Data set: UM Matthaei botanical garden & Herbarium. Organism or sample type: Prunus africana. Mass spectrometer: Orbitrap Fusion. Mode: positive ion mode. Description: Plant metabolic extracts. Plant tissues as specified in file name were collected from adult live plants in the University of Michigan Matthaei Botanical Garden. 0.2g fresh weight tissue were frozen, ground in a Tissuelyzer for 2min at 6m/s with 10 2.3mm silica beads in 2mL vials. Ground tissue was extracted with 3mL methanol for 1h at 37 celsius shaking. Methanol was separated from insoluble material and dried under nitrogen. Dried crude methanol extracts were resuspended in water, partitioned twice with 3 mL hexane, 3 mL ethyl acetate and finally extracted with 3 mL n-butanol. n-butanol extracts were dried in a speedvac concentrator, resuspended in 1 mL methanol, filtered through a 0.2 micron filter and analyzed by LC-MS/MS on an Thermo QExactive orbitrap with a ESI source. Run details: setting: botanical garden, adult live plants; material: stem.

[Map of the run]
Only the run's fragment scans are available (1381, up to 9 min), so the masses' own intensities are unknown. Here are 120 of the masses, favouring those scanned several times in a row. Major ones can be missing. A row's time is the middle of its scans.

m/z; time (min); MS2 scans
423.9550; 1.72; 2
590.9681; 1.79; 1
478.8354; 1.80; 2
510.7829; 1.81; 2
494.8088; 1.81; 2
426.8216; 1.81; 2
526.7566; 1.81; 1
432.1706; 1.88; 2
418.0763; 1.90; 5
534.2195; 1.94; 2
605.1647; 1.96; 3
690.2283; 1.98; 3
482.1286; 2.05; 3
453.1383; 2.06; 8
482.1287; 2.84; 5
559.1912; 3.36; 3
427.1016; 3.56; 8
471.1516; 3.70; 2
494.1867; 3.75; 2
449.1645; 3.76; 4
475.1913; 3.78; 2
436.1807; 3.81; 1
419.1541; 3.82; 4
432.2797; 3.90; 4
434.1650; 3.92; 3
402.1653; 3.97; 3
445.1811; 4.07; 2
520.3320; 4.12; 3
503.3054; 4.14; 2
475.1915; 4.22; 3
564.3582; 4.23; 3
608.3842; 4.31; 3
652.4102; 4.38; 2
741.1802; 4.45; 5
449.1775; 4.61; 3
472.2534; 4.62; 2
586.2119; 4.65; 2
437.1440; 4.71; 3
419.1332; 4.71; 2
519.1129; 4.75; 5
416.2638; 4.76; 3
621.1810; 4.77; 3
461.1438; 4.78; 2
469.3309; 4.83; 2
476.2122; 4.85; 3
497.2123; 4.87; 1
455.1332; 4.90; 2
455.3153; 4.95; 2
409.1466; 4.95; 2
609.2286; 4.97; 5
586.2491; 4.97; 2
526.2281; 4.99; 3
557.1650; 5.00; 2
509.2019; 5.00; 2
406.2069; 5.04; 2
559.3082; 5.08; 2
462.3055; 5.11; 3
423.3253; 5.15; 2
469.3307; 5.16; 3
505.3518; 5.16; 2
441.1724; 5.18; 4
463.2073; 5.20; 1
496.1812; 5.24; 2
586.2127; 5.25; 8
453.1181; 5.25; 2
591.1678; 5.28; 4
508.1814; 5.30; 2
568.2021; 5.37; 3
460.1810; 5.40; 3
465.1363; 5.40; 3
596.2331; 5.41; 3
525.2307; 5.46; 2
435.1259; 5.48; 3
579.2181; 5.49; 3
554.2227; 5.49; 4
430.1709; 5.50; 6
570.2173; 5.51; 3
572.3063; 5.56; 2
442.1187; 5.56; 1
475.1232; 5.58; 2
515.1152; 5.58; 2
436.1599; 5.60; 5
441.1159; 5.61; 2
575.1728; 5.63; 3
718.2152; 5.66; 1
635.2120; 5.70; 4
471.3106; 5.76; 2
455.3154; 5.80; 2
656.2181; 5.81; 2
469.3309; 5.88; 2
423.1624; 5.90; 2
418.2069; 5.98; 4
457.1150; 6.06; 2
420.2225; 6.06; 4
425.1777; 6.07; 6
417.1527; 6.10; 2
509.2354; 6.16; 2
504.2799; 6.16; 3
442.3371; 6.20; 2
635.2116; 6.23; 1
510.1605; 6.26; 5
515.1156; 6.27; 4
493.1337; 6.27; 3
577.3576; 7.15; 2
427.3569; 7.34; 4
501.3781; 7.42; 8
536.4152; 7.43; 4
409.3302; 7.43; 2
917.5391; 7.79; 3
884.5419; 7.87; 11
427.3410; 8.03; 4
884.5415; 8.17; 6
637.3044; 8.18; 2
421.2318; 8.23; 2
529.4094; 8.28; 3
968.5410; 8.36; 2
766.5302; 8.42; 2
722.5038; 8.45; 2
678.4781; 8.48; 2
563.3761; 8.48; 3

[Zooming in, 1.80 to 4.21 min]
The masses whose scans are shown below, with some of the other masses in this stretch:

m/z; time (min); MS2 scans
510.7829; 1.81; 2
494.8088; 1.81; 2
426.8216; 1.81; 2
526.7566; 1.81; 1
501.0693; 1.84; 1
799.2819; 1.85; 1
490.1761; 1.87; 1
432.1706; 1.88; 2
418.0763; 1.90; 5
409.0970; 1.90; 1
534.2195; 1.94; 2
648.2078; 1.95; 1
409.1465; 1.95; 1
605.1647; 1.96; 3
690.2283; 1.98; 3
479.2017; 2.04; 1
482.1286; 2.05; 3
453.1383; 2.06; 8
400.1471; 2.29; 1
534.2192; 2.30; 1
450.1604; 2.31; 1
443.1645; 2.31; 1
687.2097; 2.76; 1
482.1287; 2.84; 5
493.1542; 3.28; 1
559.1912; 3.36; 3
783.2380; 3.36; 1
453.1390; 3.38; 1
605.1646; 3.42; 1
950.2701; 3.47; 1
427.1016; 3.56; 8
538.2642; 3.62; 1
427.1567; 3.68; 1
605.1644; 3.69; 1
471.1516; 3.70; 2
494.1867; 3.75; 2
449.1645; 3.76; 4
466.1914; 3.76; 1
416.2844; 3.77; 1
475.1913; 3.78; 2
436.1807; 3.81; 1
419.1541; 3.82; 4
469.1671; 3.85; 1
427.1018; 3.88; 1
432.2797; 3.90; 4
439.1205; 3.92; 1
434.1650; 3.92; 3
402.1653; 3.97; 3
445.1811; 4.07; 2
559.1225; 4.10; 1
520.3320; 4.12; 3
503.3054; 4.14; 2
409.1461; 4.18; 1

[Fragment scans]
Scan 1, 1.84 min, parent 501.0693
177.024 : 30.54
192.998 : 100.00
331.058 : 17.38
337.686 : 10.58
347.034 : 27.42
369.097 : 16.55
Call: No confident formula. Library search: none.

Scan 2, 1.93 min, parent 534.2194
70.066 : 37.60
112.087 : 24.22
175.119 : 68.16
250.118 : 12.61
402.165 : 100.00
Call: Fragments with one fitting formula: 112.087 C5H10N3+, 70.066 C4H8N+. No confident formula. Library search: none.

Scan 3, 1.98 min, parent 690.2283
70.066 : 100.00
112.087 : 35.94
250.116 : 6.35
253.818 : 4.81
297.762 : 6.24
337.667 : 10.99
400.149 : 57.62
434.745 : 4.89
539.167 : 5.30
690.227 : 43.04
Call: Fragments with one fitting formula: 112.087 C5H10N3+, 70.066 C4H8N+. Candidate ion formulas, none certain: C35H36N3O12+, score 0.18. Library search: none.

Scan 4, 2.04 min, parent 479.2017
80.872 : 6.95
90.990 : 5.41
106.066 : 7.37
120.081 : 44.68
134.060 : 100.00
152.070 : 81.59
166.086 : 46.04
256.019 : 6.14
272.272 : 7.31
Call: Candidate ion formulas, none certain: C23H31N2O9+, score 0.77. If right, neutral C23H30N2O9, [M+H]+. Assuming C23H31N2O9+: fragment formulas: 166.086 C9H12NO2+, 152.070 C8H10NO2+, 134.060 C8H8NO+, 120.081 C8H10N+, 106.066 C7H8N+. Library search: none.

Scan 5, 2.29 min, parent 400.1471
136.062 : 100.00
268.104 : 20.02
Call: [M+H]+ of C15H21N5O8; a weak lead is Nc1ncnc2c1ncn2C1OC(COC2OC(CO)C(O)C2O)C(O)C1O or something close to it. Class: Purine nucleosides.
Annotated peaks:
  136.062 C5H6N5+
  268.104 C10H14N5O4+ loss of C5H8O4
Candidates for C15H21N5O8 [M+H]+, with the chance of each:
  0.34 Nc1ncnc2c1ncn2C1OC(COC2OC(CO)C(O)C2O)C(O)C1O
  0.18 Nc1ncnc2c1ncn2C1OC(CO)C(OC2OC(CO)C(O)C2O)C1O
  0.11 Nc1ncnc2c1ncn2C1OC(CO)C(O)C1OC1OC(CO)C(O)C1O
  0.04 Nc1ncnc2c1ncn2C1OC(COC2OCC(O)C(O)C2O)C(O)C1O
  0.04 OCC1OC(Nc2ncnc3c2ncn3C2OC(CO)C(O)C2O)C(O)C1O
  0.29 other

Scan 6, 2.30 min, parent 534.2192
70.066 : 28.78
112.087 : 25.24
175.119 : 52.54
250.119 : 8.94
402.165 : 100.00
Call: Fragments with one fitting formula: 112.087 C5H10N3+, 70.066 C4H8N+. Candidate ion formulas, none certain: C24H32N5O9+, score 0.10. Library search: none.

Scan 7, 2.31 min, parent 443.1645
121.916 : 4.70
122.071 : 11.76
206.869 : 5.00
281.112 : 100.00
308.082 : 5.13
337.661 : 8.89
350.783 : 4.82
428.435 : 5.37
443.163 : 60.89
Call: Mass differences fit C6H10O5 to 281.112. Fragments with one fitting formula: 122.071 C6H8N3+. No confident formula. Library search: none.

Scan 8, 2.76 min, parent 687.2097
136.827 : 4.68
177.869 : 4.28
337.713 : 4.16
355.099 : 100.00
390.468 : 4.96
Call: Candidate ion formulas, none certain: C28H40NaO18+, score 0.38. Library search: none.

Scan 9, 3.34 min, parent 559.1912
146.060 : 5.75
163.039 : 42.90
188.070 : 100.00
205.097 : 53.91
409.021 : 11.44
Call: Candidate ion formulas, none certain: C27H31N2O11+, score 0.30. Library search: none.

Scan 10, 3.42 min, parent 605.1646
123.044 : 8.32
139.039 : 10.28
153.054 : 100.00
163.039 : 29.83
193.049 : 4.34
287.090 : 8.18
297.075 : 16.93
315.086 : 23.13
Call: Likely formula C32H28O12 ([M+H]+, ion C32H29O12+). Class: Flavonoids.
Annotated peaks:
  123.044 C7H7O2+
  139.039 C7H7O3+
  153.054 C8H9O3+
  163.039 C9H7O3+
  193.049 C10H9O4+
  297.075 C17H13O5+
  315.086 C17H15O6+

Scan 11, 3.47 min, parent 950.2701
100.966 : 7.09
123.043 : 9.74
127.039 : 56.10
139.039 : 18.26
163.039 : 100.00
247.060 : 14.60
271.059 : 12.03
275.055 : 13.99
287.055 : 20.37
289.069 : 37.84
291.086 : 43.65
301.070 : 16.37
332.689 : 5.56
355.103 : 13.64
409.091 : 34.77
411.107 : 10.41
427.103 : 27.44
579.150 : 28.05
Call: Tentative composition C46H48NO21+.
Annotated peaks:
  123.043 C7H7O2+
  127.039 C6H7O3+
  139.039 C7H7O3+
  163.039 C9H7O3+
  247.060 C13H11O5+
  275.055 C14H11O6+
  287.055 C15H11O6+
  291.086 C15H15O6+
  301.070 C16H13O6+
  355.103 C16H19O9+
  409.091 C22H17O8+
  411.107 C22H19O8+
  427.103 C22H19O9+
  579.150 C30H27O12+

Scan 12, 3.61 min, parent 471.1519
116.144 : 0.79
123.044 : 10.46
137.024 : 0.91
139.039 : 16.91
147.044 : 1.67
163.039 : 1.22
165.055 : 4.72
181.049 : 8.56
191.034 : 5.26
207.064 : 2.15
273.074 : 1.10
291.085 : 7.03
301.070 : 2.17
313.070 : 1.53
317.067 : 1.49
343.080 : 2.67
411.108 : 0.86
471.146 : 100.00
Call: Fragments with one fitting formula: 139.039 C7H7O3+, 123.044 C7H7O2+. No confident formula. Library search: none.

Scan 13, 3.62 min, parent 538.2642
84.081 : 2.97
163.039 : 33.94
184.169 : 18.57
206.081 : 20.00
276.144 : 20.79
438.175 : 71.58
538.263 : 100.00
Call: Candidate ion formulas, none certain: C27H40NO10+, score 0.87. Assuming C27H40NO10+: fragment formulas: 438.175 C21H28NO9+, 276.144 C12H22NO6+, 206.081 C11H12NO3+, 184.169 C11H22NO+, 163.039 C9H7O3+. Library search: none.

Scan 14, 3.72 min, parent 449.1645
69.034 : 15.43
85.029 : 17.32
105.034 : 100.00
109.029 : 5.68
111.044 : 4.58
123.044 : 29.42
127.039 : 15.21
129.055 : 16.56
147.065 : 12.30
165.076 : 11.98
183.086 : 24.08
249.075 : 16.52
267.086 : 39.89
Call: [M+H]+ of C19H28O12; a weak lead is O=C(OCC1OC(OCC(O)C(O)C(O)C(O)CO)C(O)C(O)C1O)c1ccccc1 or something close to it. Class: Fatty Acyls.
Annotated peaks:
  69.034 C4H5O+
  85.029 C4H5O2+
  105.034 C7H5O+
  109.029 C6H5O2+
  111.044 C6H7O2+
  123.044 C7H7O2+
  127.039 C6H7O3+
  129.055 C6H9O3+
  147.065 C6H11O4+
  165.076 C6H13O5+
  183.086 C6H15O6+
  267.086 C13H15O6+ loss of C6H14O6
Candidates for C19H28O12 [M+H]+, with the chance of each:
  0.38 O=C(OCC1OC(OCC(O)C(O)C(O)C(O)CO)C(O)C(O)C1O)c1ccccc1
  0.03 O=C(OCC1OC(OC(C(O)CO)C(O)C(O)CO)C(O)C(O)C1O)c1ccccc1 (in silico)
  0.59 other

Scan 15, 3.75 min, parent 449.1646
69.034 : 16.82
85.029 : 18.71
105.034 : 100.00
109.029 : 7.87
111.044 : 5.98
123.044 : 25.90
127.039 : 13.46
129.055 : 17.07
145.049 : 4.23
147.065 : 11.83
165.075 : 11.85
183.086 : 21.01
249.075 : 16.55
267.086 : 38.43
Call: [M+H]+ of C19H28O12; a weak lead is O=C(OCC1OC(OCC(O)C(O)C(O)C(O)CO)C(O)C(O)C1O)c1ccccc1 or something close to it. Class: Fatty Acyls.
Annotated peaks:
  69.034 C4H5O+
  85.029 C4H5O2+
  105.034 C7H5O+
  109.029 C6H5O2+
  111.044 C6H7O2+
  123.044 C7H7O2+
  127.039 C6H7O3+
  129.055 C6H9O3+
  145.049 C6H9O4+
  147.065 C6H11O4+
  165.075 C6H13O5+
  183.086 C6H15O6+
  267.086 C13H15O6+ loss of C6H14O6
Candidates for C19H28O12 [M+H]+, with the chance of each:
  0.38 O=C(OCC1OC(OCC(O)C(O)C(O)C(O)CO)C(O)C(O)C1O)c1ccccc1
  0.03 O=C(OCC1OC(OC(C(O)CO)C(O)C(O)CO)C(O)C(O)C1O)c1ccccc1 (in silico)
  0.59 other

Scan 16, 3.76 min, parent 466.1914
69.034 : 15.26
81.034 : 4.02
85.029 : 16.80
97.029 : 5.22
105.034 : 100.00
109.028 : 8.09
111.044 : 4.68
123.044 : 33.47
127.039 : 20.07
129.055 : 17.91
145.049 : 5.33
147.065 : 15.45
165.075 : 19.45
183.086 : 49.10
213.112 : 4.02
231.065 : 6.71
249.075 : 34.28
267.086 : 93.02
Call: Elutes with scan 14, and the two masses fit one molecule, C19H28O12, as [M+H]+ there and [M+NH4]+ here. [M+NH4]+ of C19H28O12; a weak lead is O=C(OCC1OC(OCC(O)C(O)C(O)C(O)CO)C(O)C(O)C1O)c1ccccc1 or something close to it. Class: Fatty Acyls.
Annotated peaks:
  69.034 C4H5O+
  81.034 C5H5O+
  85.029 C4H5O2+
  97.029 C5H5O2+
  105.034 C7H5O+
  109.028 C6H5O2+
  111.044 C6H7O2+
  123.044 C7H7O2+
  127.039 C6H7O3+
  129.055 C6H9O3+
  145.049 C6H9O4+
  147.065 C6H11O4+
  165.075 C6H13O5+
  183.086 C6H15O6+
  213.112 C11H17O4+
  231.065 C13H11O4+
  249.075 C13H13O5+
Candidates for C19H28O12 [M+NH4]+, with the chance of each:
  0.32 O=C(OCC1OC(OCC(O)C(O)C(O)C(O)CO)C(O)C(O)C1O)c1ccccc1
  0.68 other

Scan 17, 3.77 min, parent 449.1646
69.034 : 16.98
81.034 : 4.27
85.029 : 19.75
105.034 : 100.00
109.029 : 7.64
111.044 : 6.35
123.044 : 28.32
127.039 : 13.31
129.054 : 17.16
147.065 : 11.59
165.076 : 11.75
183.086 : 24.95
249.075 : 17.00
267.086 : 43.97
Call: [M+H]+ of C19H28O12; a weak lead is O=C(OCC1OC(OCC(O)C(O)C(O)C(O)CO)C(O)C(O)C1O)c1ccccc1 or something close to it. Class: Fatty Acyls.
Annotated peaks:
  69.034 C4H5O+
  81.034 C5H5O+
  85.029 C4H5O2+
  105.034 C7H5O+
  109.029 C6H5O2+
  111.044 C6H7O2+
  123.044 C7H7O2+
  127.039 C6H7O3+
  129.054 C6H9O3+
  147.065 C6H11O4+
  165.076 C6H13O5+
  183.086 C6H15O6+
  267.086 C13H15O6+ loss of C6H14O6
Candidates for C19H28O12 [M+H]+, with the chance of each:
  0.38 O=C(OCC1OC(OCC(O)C(O)C(O)C(O)CO)C(O)C(O)C1O)c1ccccc1
  0.03 O=C(OCC1OC(OC(C(O)CO)C(O)C(O)CO)C(O)C(O)C1O)c1ccccc1 (in silico)
  0.59 other

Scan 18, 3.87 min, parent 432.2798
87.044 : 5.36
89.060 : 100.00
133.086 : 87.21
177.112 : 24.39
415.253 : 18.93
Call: Likely Nonaethylene glycol, OCCOCCOCCOCCOCCOCCOCCOCCOCCO (C18H38O10, [M+NH4]+). Class: Organooxygen compounds.
Annotated peaks:
  87.044 C4H7O2+
  89.060 C4H9O2+ (*CCOCCO)
  133.086 C6H13O3+ (*CCOCCOCCO)
  177.112 C8H17O4+ (*CCOCCOCCOCCO)
  415.253 C18H39O10+ loss of NH3
Candidates for C18H38O10 [M+NH4]+, with the chance of each:
  0.88 Nonaethylene glycol, OCCOCCOCCOCCOCCOCCOCCOCCOCCO
  0.12 other

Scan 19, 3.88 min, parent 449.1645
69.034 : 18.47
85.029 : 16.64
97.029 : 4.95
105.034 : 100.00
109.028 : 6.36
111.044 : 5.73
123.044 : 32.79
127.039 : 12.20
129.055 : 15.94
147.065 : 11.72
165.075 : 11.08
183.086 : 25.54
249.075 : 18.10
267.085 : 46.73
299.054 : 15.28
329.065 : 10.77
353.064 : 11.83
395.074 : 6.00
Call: [M+H]+ of C19H28O12; a weak lead is O=C(OCC1OC(OCC(O)C(O)C(O)C(O)CO)C(O)C(O)C1O)c1ccccc1 or something close to it. Class: Fatty Acyls.
Annotated peaks:
  69.034 C4H5O+
  85.029 C4H5O2+
  97.029 C5H5O2+
  105.034 C7H5O+
  109.028 C6H5O2+
  111.044 C6H7O2+
  123.044 C7H7O2+
  127.039 C6H7O3+
  129.055 C6H9O3+
  147.065 C6H11O4+
  165.075 C6H13O5+
  183.086 C6H15O6+
  267.085 C13H15O6+ loss of C6H14O6
Candidates for C19H28O12 [M+H]+, with the chance of each:
  0.38 O=C(OCC1OC(OCC(O)C(O)C(O)C(O)CO)C(O)C(O)C1O)c1ccccc1
  0.03 O=C(OCC1OC(OC(C(O)CO)C(O)C(O)CO)C(O)C(O)C1O)c1ccccc1 (in silico)
  0.59 other

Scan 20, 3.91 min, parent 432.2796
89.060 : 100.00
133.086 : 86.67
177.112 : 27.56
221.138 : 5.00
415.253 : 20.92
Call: Likely Nonaethylene glycol, OCCOCCOCCOCCOCCOCCOCCOCCOCCO (C18H38O10, [M+NH4]+). Class: Organooxygen compounds.
Annotated peaks:
  89.060 C4H9O2+ (*CCOCCO)
  133.086 C6H13O3+ (*CCOCCOCCO)
  177.112 C8H17O4+ (*CCOCCOCCOCCO)
  221.138 C10H21O5+ (*CCOCCOCCOCCOCCO)
  415.253 C18H39O10+ loss of NH3
Candidates for C18H38O10 [M+NH4]+, with the chance of each:
  0.88 Nonaethylene glycol, OCCOCCOCCOCCOCCOCCOCCOCCOCCO
  0.12 other

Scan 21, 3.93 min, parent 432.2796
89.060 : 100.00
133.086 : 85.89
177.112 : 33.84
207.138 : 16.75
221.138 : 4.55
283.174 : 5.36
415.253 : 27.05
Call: Likely Nonaethylene glycol, OCCOCCOCCOCCOCCOCCOCCOCCOCCO (C18H38O10, [M+NH4]+). Class: Organooxygen compounds.
Annotated peaks:
  89.060 C4H9O2+ (*CCOCCO)
  133.086 C6H13O3+ (*CCOCCOCCO)
  177.112 C8H17O4+ (*CCOCCOCCOCCO)
  207.138 C13H19O2+
  221.138 C10H21O5+ (*CCOCCOCCOCCOCCO)
  415.253 C18H39O10+ loss of NH3
Candidates for C18H38O10 [M+NH4]+, with the chance of each:
  0.87 Nonaethylene glycol, OCCOCCOCCOCCOCCOCCOCCOCCOCCO
  0.13 other

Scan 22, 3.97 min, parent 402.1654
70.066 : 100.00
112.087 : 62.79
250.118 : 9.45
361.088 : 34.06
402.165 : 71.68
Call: Tentative composition C20H24N3O6+.
Annotated peaks:
  70.066 C4H8N+
  112.087 C5H10N3+
  250.118 C12H16N3O3+ loss of C8H8O3
  402.165 C20H24N3O6+ (precursor)

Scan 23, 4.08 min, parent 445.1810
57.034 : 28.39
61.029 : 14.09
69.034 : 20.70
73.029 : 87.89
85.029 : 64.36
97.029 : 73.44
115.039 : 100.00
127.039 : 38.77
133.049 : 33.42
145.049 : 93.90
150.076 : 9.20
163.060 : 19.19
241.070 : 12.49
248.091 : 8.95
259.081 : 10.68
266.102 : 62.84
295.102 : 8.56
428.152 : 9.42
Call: [M+NH4]+ of C19H25NO10; a weak lead is Vicianin, N#CC(OC1OC(COC2OCC(O)C(O)C2O)C(O)C(O)C1O)c1ccccc1 or something close to it.
Annotated peaks:
  57.034 C3H5O+
  61.029 C2H5O2+
  69.034 C4H5O+
  73.029 C3H5O2+
  85.029 C4H5O2+
  97.029 C5H5O2+
  115.039 C5H7O3+
  127.039 C6H7O3+
  133.049 C5H9O4+
  145.049 C6H9O4+
  150.076 C5H12NO4+
  163.060 C6H11O5+
  241.070 C11H13O6+
  248.091 C13H14NO4+ loss of C6H15NO6
  259.081 C11H15O7+ loss of C8H14N2O3
  266.102 C13H16NO5+ loss of C6H13NO5
  295.102 C11H19O9+ loss of C8H10N2O
Candidates for C19H25NO10 [M+NH4]+, with the chance of each:
  0.38 Vicianin, N#CC(OC1OC(COC2OCC(O)C(O)C2O)C(O)C(O)C1O)c1ccccc1
  0.04 N#CCc1ccc(OC2OC(COC3OCC(O)C(O)C3O)C(O)C(O)C2O)cc1 (in silico)
  0.58 other

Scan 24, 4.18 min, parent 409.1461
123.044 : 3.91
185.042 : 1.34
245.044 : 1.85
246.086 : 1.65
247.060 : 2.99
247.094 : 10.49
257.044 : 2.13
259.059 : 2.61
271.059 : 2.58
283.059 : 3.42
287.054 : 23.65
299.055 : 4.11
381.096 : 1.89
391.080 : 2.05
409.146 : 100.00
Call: Tentative composition C18H26NaO9+.

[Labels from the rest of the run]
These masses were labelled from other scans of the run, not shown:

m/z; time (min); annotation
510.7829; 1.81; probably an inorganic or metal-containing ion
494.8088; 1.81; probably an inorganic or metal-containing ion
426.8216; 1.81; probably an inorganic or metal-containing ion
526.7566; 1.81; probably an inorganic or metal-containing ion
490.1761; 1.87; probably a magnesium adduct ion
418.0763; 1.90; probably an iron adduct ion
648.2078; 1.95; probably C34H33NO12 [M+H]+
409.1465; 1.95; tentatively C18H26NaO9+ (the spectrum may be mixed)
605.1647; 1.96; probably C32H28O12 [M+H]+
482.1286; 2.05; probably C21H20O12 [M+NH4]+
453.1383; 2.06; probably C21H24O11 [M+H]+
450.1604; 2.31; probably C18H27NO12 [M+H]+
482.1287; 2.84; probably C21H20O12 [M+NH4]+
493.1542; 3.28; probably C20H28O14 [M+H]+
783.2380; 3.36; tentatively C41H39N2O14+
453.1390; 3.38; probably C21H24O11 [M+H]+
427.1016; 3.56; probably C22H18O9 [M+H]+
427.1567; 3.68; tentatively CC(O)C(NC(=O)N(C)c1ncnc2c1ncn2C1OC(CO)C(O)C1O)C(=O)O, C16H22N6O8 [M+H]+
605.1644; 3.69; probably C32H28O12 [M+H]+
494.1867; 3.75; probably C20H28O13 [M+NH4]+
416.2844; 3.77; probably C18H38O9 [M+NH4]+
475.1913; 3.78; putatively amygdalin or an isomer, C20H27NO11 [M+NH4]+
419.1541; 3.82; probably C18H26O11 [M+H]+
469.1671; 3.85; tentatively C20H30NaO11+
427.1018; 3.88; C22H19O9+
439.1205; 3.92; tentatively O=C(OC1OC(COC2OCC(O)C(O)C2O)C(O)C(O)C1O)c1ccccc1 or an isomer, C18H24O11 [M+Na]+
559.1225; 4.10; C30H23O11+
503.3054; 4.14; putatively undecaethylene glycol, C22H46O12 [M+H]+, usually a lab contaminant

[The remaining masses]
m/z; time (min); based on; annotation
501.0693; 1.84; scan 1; unassigned
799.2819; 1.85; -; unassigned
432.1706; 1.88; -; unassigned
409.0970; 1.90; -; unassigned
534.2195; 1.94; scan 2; unassigned
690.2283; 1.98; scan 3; unassigned
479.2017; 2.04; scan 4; unassigned
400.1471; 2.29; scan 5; tentatively Nc1ncnc2c1ncn2C1OC(COC2OC(CO)C(O)C2O)C(O)C1O or an isomer, C15H21N5O8 [M+H]+
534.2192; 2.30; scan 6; unassigned
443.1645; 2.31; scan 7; unassigned
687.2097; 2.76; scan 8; unassigned
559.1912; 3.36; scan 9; unassigned
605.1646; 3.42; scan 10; probably C32H28O12 [M+H]+
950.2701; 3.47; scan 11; tentatively C46H48NO21+
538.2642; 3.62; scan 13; unassigned
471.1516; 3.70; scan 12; unassigned
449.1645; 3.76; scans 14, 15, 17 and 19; tentatively O=C(OCC1OC(OCC(O)C(O)C(O)C(O)CO)C(O)C(O)C1O)c1ccccc1 or an isomer, C19H28O12 [M+H]+
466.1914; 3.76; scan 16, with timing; probably [M+NH4]+ of the molecule that gives 449.1645 (C19H28O12)
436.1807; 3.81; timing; probably [M+NH4]+ of the molecule that gives 419.1541 (C18H26O11)
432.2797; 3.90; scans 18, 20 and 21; likely Nonaethylene glycol, C18H38O10 [M+NH4]+, usually a lab contaminant
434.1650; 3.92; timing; probably [M+NH4]+ of the molecule that gives 439.1205 (C18H24O11)
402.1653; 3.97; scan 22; tentatively C20H24N3O6+
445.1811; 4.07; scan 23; tentatively Vicianin or an isomer, C19H25NO10 [M+NH4]+
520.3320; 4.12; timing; probably [M+NH4]+ of the molecule that gives 503.3054 (putatively undecaethylene glycol), usually a lab contaminant
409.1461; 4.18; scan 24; tentatively C18H26NaO9+

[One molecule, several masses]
- At 3.76 min, 2 masses probably come from one molecule, tentatively O=C(OCC1OC(OCC(O)C(O)C(O)C(O)CO)C(O)C(O)C1O)c1ccccc1 or an isomer (C19H28O12): 449.1645 [M+H]+ and 466.1914 [M+NH4]+.
- At 3.82 min, 2 masses probably come from one molecule, C18H26O11: 419.1541 [M+H]+ and 436.1807 [M+NH4]+.
- At 3.92 min, 2 masses probably come from one molecule, tentatively O=C(OC1OC(COC2OCC(O)C(O)C2O)C(O)C(O)C1O)c1ccccc1 or an isomer (C18H24O11): 439.1205 [M+Na]+ and 434.1650 [M+NH4]+.
- At 4.14 min, 2 masses probably come from one molecule, putatively undecaethylene glycol (C22H46O12), usually a lab contaminant: 503.3054 [M+H]+ and 520.3320 [M+NH4]+.